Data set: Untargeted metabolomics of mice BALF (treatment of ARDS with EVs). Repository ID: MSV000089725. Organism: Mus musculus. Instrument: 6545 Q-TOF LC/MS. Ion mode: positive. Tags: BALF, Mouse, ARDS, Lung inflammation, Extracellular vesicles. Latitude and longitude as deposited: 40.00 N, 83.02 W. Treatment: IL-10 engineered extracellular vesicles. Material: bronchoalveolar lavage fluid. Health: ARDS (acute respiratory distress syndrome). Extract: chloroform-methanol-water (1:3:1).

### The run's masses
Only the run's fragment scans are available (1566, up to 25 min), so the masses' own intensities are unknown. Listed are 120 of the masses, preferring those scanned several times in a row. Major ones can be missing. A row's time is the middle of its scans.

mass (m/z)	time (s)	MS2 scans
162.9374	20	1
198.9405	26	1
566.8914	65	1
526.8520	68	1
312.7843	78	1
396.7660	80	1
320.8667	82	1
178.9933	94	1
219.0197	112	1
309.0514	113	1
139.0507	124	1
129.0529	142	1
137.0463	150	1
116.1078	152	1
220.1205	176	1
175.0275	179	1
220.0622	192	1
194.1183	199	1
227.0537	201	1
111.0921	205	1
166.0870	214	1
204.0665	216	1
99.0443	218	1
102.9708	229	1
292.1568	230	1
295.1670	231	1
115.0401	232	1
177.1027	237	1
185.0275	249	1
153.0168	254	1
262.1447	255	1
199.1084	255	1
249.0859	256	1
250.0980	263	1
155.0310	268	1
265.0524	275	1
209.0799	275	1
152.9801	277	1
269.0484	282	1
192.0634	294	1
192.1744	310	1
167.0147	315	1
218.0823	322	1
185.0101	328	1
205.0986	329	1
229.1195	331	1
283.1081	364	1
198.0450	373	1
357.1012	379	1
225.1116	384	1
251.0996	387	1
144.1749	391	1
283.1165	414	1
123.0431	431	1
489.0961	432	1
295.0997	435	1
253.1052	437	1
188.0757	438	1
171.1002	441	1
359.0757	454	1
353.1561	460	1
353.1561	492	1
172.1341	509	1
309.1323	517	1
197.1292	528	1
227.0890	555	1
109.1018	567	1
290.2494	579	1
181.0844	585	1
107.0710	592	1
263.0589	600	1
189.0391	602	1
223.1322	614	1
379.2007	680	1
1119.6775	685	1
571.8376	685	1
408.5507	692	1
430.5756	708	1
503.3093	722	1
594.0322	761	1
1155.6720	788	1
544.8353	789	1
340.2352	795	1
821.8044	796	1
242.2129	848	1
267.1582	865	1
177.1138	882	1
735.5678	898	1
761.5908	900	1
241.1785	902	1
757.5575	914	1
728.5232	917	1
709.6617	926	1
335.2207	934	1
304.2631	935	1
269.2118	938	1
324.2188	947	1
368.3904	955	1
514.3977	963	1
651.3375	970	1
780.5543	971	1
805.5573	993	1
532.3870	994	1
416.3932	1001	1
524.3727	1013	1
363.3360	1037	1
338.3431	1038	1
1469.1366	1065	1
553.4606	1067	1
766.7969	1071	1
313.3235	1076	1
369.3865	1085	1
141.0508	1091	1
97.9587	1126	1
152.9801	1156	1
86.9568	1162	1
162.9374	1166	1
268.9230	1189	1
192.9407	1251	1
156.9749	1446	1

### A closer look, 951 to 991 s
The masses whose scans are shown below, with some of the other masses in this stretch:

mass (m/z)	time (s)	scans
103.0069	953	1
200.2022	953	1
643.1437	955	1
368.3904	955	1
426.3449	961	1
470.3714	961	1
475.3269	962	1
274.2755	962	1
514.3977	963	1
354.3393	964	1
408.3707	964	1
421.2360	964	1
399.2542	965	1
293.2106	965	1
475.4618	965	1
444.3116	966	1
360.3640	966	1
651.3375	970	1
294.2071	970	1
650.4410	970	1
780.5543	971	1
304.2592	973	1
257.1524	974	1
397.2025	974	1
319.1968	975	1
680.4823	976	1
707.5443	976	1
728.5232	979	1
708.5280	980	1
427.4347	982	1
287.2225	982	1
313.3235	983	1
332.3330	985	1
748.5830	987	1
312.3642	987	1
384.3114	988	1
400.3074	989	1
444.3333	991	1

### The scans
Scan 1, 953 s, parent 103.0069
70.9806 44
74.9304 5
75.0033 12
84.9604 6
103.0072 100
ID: Likely inorganic or metal-containing ion.

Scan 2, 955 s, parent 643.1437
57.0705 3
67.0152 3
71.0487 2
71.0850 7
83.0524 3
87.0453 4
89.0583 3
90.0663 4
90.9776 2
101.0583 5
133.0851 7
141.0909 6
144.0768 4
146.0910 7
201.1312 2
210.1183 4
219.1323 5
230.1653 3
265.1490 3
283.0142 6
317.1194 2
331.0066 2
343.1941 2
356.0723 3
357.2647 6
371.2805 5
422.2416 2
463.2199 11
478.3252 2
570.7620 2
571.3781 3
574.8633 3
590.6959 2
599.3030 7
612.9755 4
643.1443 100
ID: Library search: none. Formula: undetermined.

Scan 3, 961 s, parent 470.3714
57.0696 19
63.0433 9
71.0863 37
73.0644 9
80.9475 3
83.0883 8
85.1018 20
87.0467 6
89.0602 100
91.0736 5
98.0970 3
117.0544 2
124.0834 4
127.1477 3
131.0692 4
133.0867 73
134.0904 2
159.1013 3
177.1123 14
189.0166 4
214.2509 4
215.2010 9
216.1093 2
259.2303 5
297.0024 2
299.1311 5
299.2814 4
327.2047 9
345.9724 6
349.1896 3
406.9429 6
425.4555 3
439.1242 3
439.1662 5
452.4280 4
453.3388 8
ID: Tentatively CCCCCCCCCOCCOCCOCCOCCOCCOCCOCCO or a related isomer (C23H48O8, [M+NH4]+).
Structure candidates for C23H48O8 [M+NH4]+, most likely first: CCCCCCCCCOCCOCCOCCOCCOCCOCCOCCO (0.41); CCC(C)CCCCCOCCOCCOCCOCCOCCOCCOCCO (in silico) (0.03); CC(C)CCCCCCOCCOCCOCCOCCOCCOCCOCCO (in silico) (0.03); none of these (0.53)
Peak formulas, by exact mass: m/z 57.0696 C4H9+; m/z 63.0433 C2H7O2+; m/z 71.0863 C5H11+; m/z 73.0644 C4H9O+; m/z 85.1018 C6H13+; m/z 89.0602 C4H9O2+; m/z 133.0867 C6H13O3+; m/z 177.1123 C8H17O4+; m/z 215.2010 C13H27O2+; m/z 327.2047 C14H31O8+

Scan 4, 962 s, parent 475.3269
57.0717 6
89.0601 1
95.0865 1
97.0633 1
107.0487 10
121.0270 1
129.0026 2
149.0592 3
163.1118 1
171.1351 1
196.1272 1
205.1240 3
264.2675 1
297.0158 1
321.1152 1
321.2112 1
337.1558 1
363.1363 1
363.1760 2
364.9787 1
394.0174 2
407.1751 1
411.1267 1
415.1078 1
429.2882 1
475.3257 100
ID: Appears at about the same time as scan 3, and together they fit one molecule, C23H48O8, as [M+NH4]+ there and [M+Na]+ here. So this ion is probably C23H48NaO8+.
Peak formulas, by exact mass: m/z 89.0601 C4H9O2+; m/z 95.0865 C7H11+; m/z 97.0633 C4H10NaO+; m/z 107.0487 C7H7O+; m/z 149.0592 C9H9O2+; m/z 163.1118 C11H15O+; m/z 205.1240 C13H17O2+; m/z 475.3257 C23H48NaO8+ (precursor)

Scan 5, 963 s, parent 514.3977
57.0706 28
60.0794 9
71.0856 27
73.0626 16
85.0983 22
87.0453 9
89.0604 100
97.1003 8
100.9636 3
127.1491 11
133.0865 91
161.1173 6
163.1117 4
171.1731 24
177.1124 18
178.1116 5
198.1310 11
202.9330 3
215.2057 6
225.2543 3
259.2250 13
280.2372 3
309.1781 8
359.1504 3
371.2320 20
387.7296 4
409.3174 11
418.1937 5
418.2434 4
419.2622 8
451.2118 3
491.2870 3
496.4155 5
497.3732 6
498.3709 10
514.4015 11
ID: Ion C25H56NO9+, likely [M+NH4]+ of C25H52O9; structure open.
Structure candidates for C25H52O9 [M+NH4]+, most likely first: CCCCCCCCCOCCOCCOCCOCCOCCOCCOCCOCCO (0.46); CC(C)CCCCCCOCCOCCOCCOCCOCCOCCOCCOCCO (in silico) (0.03); none of these (0.51)
Peak formulas, by exact mass: m/z 57.0706 C4H9+; m/z 71.0856 C5H11+; m/z 87.0453 C4H7O2+; m/z 89.0604 C4H9O2+; m/z 97.1003 C7H13+; m/z 127.1491 C9H19+; m/z 133.0865 C6H13O3+; m/z 161.1173 C8H17O3+; m/z 177.1124 C8H17O4+; m/z 409.3174 C21H45O7+; m/z 497.3732 C25H53O9+ (NH3 lost); m/z 514.4015 C25H56NO9+ (precursor)

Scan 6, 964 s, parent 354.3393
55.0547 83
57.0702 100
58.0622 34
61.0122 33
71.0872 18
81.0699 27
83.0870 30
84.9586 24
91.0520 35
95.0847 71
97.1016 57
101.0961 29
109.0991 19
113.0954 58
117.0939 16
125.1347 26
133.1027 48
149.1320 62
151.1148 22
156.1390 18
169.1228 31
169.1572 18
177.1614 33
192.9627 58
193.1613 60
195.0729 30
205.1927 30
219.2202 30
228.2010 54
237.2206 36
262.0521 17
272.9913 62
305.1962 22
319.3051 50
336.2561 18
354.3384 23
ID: Ion formula probably C22H44NO2+.

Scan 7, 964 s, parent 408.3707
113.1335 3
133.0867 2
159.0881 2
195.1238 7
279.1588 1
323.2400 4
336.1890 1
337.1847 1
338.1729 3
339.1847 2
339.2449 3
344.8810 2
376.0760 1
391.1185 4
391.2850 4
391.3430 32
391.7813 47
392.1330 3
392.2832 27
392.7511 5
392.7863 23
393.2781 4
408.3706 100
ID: Ion formula probably C22H50NO5+. A better scan would help confirm this.

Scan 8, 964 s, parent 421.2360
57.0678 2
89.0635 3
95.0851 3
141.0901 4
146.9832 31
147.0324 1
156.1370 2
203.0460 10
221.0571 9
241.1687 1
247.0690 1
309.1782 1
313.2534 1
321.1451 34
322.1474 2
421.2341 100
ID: Ion C18H39NaO7P+, likely [M+Na]+ of C18H39O7P; structure open.
Structure candidates for C18H39O7P [M+Na]+, most likely first: Tri(butoxyethyl)phosphate, CCCCOCCOP(=O)(OCCOCCCC)OCCOCCCC (0.17); none of these (0.83)
Peak formulas, by exact mass: m/z 95.0851 C7H11+; m/z 321.1451 C12H27NaO6P+; m/z 421.2341 C18H39NaO7P+ (precursor)

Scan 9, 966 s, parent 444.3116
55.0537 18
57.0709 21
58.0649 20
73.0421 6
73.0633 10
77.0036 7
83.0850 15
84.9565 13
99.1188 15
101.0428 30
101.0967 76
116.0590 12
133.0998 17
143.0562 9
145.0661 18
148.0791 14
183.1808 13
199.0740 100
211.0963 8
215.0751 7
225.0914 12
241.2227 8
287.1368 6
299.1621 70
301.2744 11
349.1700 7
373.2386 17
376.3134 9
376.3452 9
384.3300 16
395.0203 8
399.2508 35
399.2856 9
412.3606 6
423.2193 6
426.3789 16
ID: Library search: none. Formula: undetermined. Mass differences fit C2H7N to 399.2508.

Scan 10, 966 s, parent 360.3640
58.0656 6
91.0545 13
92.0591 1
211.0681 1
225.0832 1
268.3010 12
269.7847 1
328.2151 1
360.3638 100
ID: Cetalkonium, CCCCCCCCCCCCCCCC[N+](C)(C)Cc1ccccc1 or a close isomer (C25H46N, [M]+).
Peak formulas, by exact mass: m/z 58.0656 C3H8N+; m/z 91.0545 C7H7+; m/z 268.3010 C18H38N+ (C7H8 lost); m/z 360.3638 C25H46N+ (precursor)

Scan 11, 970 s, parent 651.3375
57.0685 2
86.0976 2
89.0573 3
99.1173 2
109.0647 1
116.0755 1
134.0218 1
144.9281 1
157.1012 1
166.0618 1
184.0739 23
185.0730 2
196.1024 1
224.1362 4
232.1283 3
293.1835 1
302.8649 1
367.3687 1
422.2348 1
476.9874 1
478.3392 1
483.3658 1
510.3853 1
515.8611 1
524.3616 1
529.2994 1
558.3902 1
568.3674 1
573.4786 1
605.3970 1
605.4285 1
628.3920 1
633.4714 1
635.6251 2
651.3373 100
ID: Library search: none. Formula: undetermined.

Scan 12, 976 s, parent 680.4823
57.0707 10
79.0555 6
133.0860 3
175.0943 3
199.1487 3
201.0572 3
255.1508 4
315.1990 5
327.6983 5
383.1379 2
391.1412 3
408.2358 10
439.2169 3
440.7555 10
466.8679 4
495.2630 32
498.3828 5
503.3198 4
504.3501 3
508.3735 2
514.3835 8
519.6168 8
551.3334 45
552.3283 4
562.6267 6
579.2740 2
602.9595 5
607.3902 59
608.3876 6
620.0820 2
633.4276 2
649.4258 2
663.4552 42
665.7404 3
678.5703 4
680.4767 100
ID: Tentatively Tris(2,4-di-tert-butylphenyl)phosphate, CC(C)(C)c1ccc(OP(=O)(Oc2ccc(C(C)(C)C)cc2C(C)(C)C)Oc2ccc(C(C)(C)C)cc2C(C)(C)C)c(C(C)(C)C)c1 or a related isomer (C42H63O4P, [M+NH4]+). Class: Organic phosphoric acids and derivatives.
Structure candidates for C42H63O4P [M+NH4]+, most likely first: Tris(2,4-di-tert-butylphenyl)phosphate, CC(C)(C)c1ccc(OP(=O)(Oc2ccc(C(C)(C)C)cc2C(C)(C)C)Oc2ccc(C(C)(C)C)cc2C(C)(C)C)c(C(C)(C)C)c1 (0.45); none of these (0.55)
Peak formulas, by exact mass: m/z 57.0707 C4H9+; m/z 79.0555 C6H7+; m/z 199.1487 C15H19+; m/z 495.2630 C30H40O4P+; m/z 551.3334 C34H48O4P+; m/z 552.3283 C33H47NO4P+; m/z 607.3902 C38H56O4P+ (C4H11N lost); m/z 608.3876 C37H55NO4P+ (C5H12 lost); m/z 663.4552 C42H64O4P+ (NH3 lost); m/z 680.4767 C42H67NO4P+ (precursor)

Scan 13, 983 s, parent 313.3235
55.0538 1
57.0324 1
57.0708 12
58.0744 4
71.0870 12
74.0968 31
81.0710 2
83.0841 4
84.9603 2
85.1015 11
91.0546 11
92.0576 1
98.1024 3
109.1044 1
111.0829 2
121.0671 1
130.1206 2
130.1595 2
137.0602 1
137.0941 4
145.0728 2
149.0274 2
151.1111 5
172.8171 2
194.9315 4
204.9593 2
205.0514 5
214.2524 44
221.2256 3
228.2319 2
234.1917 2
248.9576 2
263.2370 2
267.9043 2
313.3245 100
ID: Ion C19H41N2O+, likely [M+H]+ of C19H40N2O; structure open.
Peak formulas, by exact mass: m/z 57.0708 C4H9+; m/z 71.0870 C5H11+; m/z 74.0968 C4H12N+; m/z 81.0710 C6H9+; m/z 85.1015 C6H13+; m/z 91.0546 C7H7+; m/z 151.1111 C10H15O+; m/z 214.2524 C14H32N+ (C5H9NO lost); m/z 221.2256 C16H29+; m/z 228.2319 C14H30NO+ (C5H11N lost); m/z 313.3245 C19H41N2O+ (precursor)

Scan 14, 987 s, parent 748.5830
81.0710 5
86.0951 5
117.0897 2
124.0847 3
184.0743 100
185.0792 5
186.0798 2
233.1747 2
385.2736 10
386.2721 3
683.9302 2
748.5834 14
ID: A weak lead: PC 33:0, C41H82NO8P, [M+H]+. A better scan would help confirm this.
Peak formulas, by exact mass: m/z 81.0710 C6H9+; m/z 184.0743 C5H15NO4P+; m/z 748.5834 C41H83NO8P+ (precursor)

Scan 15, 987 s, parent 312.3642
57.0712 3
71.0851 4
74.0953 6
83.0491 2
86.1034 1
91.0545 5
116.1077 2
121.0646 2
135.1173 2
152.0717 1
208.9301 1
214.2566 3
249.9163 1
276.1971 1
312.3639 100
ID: Ion formula probably C21H46N+.

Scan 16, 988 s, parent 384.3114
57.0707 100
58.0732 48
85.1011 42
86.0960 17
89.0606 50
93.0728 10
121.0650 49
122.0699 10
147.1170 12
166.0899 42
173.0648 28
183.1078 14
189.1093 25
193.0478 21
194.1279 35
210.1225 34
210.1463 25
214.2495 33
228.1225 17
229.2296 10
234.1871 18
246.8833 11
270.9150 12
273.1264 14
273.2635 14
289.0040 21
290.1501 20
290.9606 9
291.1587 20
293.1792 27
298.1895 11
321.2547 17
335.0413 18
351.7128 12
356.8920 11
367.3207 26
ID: Ion formula probably C22H42NO4+. A better scan would help confirm this. Some main peaks are unassigned, so the spectrum may be mixed.

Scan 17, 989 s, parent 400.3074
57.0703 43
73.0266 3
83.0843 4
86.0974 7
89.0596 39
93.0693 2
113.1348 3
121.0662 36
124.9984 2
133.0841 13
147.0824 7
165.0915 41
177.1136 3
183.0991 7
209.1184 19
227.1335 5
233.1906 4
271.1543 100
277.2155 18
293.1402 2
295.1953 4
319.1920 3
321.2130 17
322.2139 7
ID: Ion formula C22H42NO5+; adduct and structure open.
Peak formulas, by exact mass: m/z 57.0703 C4H9+; m/z 121.0662 C8H9O+; m/z 165.0915 C10H13O2+; m/z 209.1184 C12H17O3+; m/z 271.1543 C14H23O5+

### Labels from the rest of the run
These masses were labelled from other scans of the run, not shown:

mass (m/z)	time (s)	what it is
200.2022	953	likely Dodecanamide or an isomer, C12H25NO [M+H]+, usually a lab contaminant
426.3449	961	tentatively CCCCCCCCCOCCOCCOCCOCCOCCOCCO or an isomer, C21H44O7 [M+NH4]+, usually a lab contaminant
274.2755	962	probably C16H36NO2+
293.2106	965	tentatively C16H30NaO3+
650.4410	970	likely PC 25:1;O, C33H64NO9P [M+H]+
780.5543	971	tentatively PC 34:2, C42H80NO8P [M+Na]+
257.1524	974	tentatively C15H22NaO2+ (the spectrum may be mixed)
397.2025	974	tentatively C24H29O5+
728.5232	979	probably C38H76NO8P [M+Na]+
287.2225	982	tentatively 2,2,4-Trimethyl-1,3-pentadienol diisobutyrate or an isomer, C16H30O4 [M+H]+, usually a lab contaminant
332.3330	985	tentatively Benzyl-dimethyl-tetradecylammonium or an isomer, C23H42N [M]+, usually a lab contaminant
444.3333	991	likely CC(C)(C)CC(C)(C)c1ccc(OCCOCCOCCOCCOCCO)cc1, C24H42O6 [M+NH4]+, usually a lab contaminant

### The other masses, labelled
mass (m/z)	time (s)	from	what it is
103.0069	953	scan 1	probably an inorganic or metal-containing ion
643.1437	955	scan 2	unassigned
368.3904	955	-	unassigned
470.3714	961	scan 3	tentatively CCCCCCCCCOCCOCCOCCOCCOCCOCCOCCO or an isomer, C23H48O8 [M+NH4]+, usually a lab contaminant
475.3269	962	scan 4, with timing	probably [M+Na]+ of the molecule that gives 470.3714 (tentatively CCCCCCCCCOCCOCCOCCOCCOCCOCCOCCO or an isomer), usually a lab contaminant
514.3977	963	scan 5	probably C25H52O9 [M+NH4]+
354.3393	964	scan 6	tentatively C22H44NO2+
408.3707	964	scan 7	tentatively C22H50NO5+
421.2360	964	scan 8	probably C18H39O7P [M+Na]+
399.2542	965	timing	probably [M+H]+ of the molecule that gives 421.2360 (C18H39O7P)
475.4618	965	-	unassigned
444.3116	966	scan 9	unassigned
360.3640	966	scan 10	Cetalkonium or an isomer, C25H46N [M]+, usually a lab contaminant
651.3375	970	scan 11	unassigned
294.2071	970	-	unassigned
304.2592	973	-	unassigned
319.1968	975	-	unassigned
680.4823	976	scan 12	tentatively Tris(2,4-di-tert-butylphenyl)phosphate or an isomer, C42H63O4P [M+NH4]+, usually a lab contaminant
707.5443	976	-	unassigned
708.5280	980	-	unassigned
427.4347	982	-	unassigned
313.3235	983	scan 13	probably C19H40N2O [M+H]+
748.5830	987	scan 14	tentatively PC 33:0, C41H82NO8P [M+H]+
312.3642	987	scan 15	tentatively C21H46N+
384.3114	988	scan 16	tentatively C22H42NO4+ (the spectrum may be mixed)
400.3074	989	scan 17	C22H42NO5+, in a PEG-type series, so probably a contaminant

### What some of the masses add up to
- At 961 s, 2 masses probably come from one molecule, tentatively CCCCCCCCCOCCOCCOCCOCCOCCOCCOCCO or an isomer (C23H48O8), usually a lab contaminant: 470.3714 [M+NH4]+ and 475.3269 [M+Na]+.
- At 964 s, 2 masses probably come from one molecule, C18H39O7P: 421.2360 [M+Na]+ and 399.2542 [M+H]+.